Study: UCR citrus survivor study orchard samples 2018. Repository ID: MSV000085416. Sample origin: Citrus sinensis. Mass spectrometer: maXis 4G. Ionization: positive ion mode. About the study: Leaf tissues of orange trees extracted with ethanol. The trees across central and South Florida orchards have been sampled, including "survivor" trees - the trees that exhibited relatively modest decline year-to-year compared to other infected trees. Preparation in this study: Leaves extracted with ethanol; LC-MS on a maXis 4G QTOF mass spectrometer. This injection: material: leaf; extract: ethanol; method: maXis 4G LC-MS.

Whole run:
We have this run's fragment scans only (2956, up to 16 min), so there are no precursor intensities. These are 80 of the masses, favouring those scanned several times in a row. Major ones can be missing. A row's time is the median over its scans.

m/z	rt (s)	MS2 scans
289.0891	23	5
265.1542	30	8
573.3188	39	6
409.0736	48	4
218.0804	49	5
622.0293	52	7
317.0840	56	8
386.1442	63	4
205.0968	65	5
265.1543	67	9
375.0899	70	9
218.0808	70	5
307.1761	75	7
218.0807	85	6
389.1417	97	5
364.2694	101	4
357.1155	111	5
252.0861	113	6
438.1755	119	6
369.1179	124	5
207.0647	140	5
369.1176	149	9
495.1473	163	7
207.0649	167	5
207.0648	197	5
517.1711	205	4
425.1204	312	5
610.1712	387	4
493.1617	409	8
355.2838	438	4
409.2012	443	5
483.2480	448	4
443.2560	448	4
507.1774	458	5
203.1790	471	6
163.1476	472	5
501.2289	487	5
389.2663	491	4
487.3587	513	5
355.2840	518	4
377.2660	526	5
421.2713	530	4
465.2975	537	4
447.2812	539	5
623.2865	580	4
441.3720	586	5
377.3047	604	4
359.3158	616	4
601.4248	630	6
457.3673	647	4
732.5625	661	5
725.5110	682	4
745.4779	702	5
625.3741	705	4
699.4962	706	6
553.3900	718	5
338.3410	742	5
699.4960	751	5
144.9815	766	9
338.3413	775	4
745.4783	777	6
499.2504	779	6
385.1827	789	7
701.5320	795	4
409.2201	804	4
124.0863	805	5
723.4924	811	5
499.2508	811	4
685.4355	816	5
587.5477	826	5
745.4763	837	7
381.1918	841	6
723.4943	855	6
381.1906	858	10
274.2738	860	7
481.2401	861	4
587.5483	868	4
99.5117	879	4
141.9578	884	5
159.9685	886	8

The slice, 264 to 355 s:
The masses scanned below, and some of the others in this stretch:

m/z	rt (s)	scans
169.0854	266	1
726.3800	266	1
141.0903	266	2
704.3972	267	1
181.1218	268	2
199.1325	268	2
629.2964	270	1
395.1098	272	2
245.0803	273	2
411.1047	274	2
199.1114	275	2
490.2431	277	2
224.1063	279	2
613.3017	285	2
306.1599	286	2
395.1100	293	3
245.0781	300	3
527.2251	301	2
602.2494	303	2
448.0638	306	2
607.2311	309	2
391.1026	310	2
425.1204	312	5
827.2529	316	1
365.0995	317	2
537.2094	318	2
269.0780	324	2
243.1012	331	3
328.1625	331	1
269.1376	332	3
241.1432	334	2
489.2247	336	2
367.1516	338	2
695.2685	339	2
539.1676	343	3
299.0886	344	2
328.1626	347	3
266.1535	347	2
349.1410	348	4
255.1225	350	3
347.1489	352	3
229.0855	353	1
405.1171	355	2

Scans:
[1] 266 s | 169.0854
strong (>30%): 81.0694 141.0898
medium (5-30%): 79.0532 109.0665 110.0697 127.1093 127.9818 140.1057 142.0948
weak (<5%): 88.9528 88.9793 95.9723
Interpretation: Composition C9H13O3+; not identified further. A better scan would help confirm this.
Peaks:
79.0532 = C6H7+
81.0694 = C6H9+
141.0898 = C8H13O2+

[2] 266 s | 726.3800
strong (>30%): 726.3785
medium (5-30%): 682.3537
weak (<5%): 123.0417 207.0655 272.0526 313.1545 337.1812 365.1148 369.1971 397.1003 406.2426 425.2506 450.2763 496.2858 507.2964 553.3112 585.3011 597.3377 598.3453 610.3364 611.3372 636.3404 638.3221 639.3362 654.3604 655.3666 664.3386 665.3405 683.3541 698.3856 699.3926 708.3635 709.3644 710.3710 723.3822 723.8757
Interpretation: Tentative composition C34H53N7NaO9+.
Peaks:
636.3404 = C34H46N5O7+
638.3221 = C30H45N7NaO7+
654.3604 = C33H48N7O7+
664.3386 = C32H47N7NaO7+
698.3856 = C33H53N7NaO8+
708.3635 = C34H51N7NaO8+
726.3785 = C34H53N7NaO9+ (precursor)

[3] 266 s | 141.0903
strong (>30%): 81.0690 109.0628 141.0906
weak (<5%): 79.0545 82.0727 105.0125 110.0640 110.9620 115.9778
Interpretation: Composition C8H13O2+; not identified further. A better scan would help confirm this.

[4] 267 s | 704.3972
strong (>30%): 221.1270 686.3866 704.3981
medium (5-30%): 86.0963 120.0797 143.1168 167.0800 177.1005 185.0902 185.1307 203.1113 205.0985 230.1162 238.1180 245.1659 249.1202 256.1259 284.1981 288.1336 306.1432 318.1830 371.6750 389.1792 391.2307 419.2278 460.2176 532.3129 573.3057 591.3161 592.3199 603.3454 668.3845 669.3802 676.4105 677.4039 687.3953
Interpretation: C34H54N7O9+; most likely C34H53N7O9 as [M+H]+. No structure assigned. Class: Carboxylic acids and derivatives.
Peaks:
86.0963 = C5H12N+
120.0797 = C8H10N+
143.1168 = C7H15N2O+
221.1270 = C12H17N2O2+
230.1162 = C14H16NO2+
238.1180 = C11H16N3O3+
288.1336 = C15H18N3O3+
318.1830 = C22H24NO+
460.2176 = C22H30N5O6+
591.3161 = C33H43N4O6+
603.3454 = C30H47N6O7+
686.3866 = C34H52N7O8+
687.3953 = C34H53N7O8+•
704.3981 = C34H54N7O9+ (precursor)

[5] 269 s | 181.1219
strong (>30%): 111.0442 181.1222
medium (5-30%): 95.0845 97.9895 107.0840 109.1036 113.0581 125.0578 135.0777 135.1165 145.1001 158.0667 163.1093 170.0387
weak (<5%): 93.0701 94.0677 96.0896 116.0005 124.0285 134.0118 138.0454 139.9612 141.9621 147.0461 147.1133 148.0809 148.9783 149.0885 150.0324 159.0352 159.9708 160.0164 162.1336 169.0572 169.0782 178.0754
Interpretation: C11H17O2+; most likely C11H16O2 as [M+H]+. No structure assigned.

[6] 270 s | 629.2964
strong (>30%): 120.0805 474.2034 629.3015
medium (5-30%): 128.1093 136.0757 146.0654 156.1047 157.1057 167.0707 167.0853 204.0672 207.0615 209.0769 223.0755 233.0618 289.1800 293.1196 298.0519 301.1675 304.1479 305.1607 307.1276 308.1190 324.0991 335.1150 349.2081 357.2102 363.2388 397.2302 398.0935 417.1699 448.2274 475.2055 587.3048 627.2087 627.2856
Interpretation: Fragments with one fitting formula: 167.0707 C9H11O3+, 136.0757 C8H10NO+, 120.0805 C8H10N+. No confident formula. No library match.

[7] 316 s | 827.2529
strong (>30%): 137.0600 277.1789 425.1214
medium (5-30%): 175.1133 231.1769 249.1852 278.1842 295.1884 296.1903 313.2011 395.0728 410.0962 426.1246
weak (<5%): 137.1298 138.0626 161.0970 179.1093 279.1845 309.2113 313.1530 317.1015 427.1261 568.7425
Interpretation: [2M+Na]+ of C21H22O8; best candidate, uncertain: Nobiletin, COc1ccc(-c2cc(=O)c3c(OC)c(OC)c(OC)c(OC)c3o2)cc1OC. This ion alone may not settle the call.
Peaks:
137.0600 = C8H9O2+
249.1852 = C16H25O2+
277.1789 = C17H25O3+
313.2011 = C17H29O5+

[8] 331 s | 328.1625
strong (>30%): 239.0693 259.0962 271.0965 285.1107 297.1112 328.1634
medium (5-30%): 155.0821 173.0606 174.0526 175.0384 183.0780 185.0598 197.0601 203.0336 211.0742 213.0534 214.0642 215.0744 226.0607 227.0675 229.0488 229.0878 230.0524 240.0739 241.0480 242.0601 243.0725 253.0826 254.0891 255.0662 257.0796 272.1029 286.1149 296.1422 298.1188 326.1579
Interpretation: Probably not a sample metabolite as such: calcium adduct ion, CaC15H30NO2S+.

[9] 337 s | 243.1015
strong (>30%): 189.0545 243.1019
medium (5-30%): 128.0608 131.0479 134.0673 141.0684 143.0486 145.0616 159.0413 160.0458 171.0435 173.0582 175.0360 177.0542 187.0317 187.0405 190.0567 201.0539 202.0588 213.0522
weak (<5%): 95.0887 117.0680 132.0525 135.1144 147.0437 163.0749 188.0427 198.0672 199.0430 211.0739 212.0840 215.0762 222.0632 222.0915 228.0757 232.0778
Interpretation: Composition C15H15O3+; not identified further. Class: Coumarins and derivatives.
Peaks:
131.0479 = C9H7O+
141.0684 = C11H9+
143.0486 = C10H7O+
147.0437 = C9H7O2+
163.0749 = C10H11O2+
171.0435 = C11H7O2+
173.0582 = C11H9O2+
177.0542 = C10H9O3+
189.0545 = C11H9O3+
201.0539 = C12H9O3+
211.0739 = C14H11O2+
243.1019 = C15H15O3+ (precursor)

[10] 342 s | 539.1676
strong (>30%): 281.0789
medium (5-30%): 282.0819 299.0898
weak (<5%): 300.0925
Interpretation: Composition C30H28NaO8+; not identified further.

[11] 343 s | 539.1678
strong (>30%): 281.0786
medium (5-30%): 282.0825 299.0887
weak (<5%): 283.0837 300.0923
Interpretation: Composition C30H28NaO8+; not identified further.

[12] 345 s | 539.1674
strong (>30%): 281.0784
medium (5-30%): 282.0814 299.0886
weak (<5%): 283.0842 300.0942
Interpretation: Composition C30H28NaO8+; not identified further.

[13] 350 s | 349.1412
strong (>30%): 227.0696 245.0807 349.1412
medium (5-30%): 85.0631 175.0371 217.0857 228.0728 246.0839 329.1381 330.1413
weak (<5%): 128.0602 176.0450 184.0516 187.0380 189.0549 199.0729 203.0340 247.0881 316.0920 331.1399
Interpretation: C20H22NaO4+; most likely C20H22O4 as [M+Na]+. No structure assigned. This ion alone may not settle the call.
Peaks:
199.0729 = C11H12NaO2+
217.0857 = C13H13O3+
227.0696 = C14H11O3+
245.0807 = C14H13O4+
349.1412 = C20H22NaO4+ (precursor)

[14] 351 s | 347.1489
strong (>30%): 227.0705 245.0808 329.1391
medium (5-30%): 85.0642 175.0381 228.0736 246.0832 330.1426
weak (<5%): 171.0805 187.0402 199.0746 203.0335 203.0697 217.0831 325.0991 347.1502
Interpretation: C19H23O6+; most likely C19H22O6 as [M+H]+. No structure assigned. Class: Coumarins and derivatives.
Candidates for C19H22O6 [M+H]+, with the chance of each:
CC(C)CC(=O)OC1C(O)c2c(ccc3ccc(=O)oc23)OC1(C)C 47%
CCC(C)C(=O)OC1C(O)c2c(ccc3ccc(=O)oc23)OC1(C)C 8%
CC(C)CC(=O)OC1c2c(ccc3ccc(=O)oc23)OC(C)(C)C1O 3%
not listed 42%
Peaks:
85.0642 = C5H9O+
175.0381 = C10H7O3+
227.0705 = C14H11O3+
245.0808 = C14H13O4+
329.1391 = C19H21O5+
347.1502 = C19H23O6+ (precursor)

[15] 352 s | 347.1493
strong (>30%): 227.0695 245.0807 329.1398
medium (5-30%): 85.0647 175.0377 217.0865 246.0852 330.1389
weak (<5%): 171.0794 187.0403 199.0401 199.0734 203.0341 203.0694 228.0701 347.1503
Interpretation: C19H23O6+; most likely C19H22O6 as [M+H]+. No structure assigned. Class: Coumarins and derivatives.
Candidates for C19H22O6 [M+H]+, with the chance of each:
CC(C)CC(=O)OC1C(O)c2c(ccc3ccc(=O)oc23)OC1(C)C 47%
CCC(C)C(=O)OC1C(O)c2c(ccc3ccc(=O)oc23)OC1(C)C 8%
CC(C)CC(=O)OC1c2c(ccc3ccc(=O)oc23)OC(C)(C)C1O 3%
not listed 42%
Peaks:
85.0647 = C5H9O+
175.0377 = C10H7O3+
227.0695 = C14H11O3+
245.0807 = C14H13O4+
347.1503 = C19H23O6+ (precursor)

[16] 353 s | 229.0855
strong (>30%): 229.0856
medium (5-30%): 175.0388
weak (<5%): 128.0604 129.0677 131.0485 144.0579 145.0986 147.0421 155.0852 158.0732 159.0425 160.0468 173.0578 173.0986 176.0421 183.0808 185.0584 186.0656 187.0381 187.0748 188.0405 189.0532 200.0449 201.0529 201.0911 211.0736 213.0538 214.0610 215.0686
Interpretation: Composition C14H13O3+; not identified further. Class: Coumarins and derivatives.
Peaks:
131.0485 = C9H7O+
155.0852 = C12H11+
159.0425 = C10H7O2+
175.0388 = C10H7O3+
183.0808 = C13H11O+
185.0584 = C12H9O2+
187.0381 = C11H7O3+
187.0748 = C12H11O2+
189.0532 = C11H9O3+
201.0529 = C12H9O3+
201.0911 = C13H13O2+
211.0736 = C14H11O2+
213.0538 = C13H9O3+
214.0610 = C13H10O3+•
215.0686 = C13H11O3+
229.0856 = C14H13O3+ (precursor)

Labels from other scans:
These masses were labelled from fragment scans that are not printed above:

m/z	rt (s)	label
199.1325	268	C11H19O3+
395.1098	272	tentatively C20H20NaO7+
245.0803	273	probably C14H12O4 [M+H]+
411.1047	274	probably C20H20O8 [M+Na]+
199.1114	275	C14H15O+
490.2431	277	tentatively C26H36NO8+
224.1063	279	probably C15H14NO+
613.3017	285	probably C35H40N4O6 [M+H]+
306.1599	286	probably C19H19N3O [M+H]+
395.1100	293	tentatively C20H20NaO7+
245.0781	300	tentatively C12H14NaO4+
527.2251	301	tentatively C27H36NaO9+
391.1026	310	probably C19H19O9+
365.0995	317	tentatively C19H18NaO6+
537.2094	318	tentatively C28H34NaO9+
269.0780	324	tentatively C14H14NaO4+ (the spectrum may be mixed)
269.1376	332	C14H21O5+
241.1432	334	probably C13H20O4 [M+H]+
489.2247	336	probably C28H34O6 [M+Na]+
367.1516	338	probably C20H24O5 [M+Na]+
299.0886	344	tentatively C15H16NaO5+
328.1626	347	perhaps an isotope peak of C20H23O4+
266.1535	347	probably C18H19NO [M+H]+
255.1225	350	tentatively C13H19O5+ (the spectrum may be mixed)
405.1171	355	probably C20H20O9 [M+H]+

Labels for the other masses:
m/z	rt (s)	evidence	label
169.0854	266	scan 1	probably C9H13O3+
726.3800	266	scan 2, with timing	probably [M+Na]+ of the molecule that gives 704.3972 (C34H53N7O9)
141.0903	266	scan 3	probably C8H13O2+
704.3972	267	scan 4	probably C34H53N7O9 [M+H]+
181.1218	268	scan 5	probably C11H16O2 [M+H]+
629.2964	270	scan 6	unlabelled
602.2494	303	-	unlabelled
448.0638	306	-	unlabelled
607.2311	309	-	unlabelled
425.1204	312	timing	probably [M+Na]+ of the molecule that gives 827.2529 (tentatively Nobiletin)
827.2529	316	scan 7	tentatively Nobiletin, C21H22O8 [2M+Na]+
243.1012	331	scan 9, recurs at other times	C15H15O3+ (perhaps background, or a peak's tail)
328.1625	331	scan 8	probably a calcium adduct ion
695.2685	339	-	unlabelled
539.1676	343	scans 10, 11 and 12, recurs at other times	C30H28NaO8+ (perhaps background, or a peak's tail)
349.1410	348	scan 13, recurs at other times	probably C20H22O4 [M+Na]+ (perhaps background, or a peak's tail)
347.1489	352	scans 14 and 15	probably C19H22O6 [M+H]+
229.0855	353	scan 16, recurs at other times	C14H13O3+ (perhaps background, or a peak's tail)

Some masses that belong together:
- At 267 s, 2 masses probably come from one molecule, C34H53N7O9: 704.3972 [M+H]+ and 726.3800 [M+Na]+.
- At 316 s, 2 masses probably come from one molecule, tentatively Nobiletin (C21H22O8): 827.2529 [2M+Na]+ and 425.1204 [M+Na]+.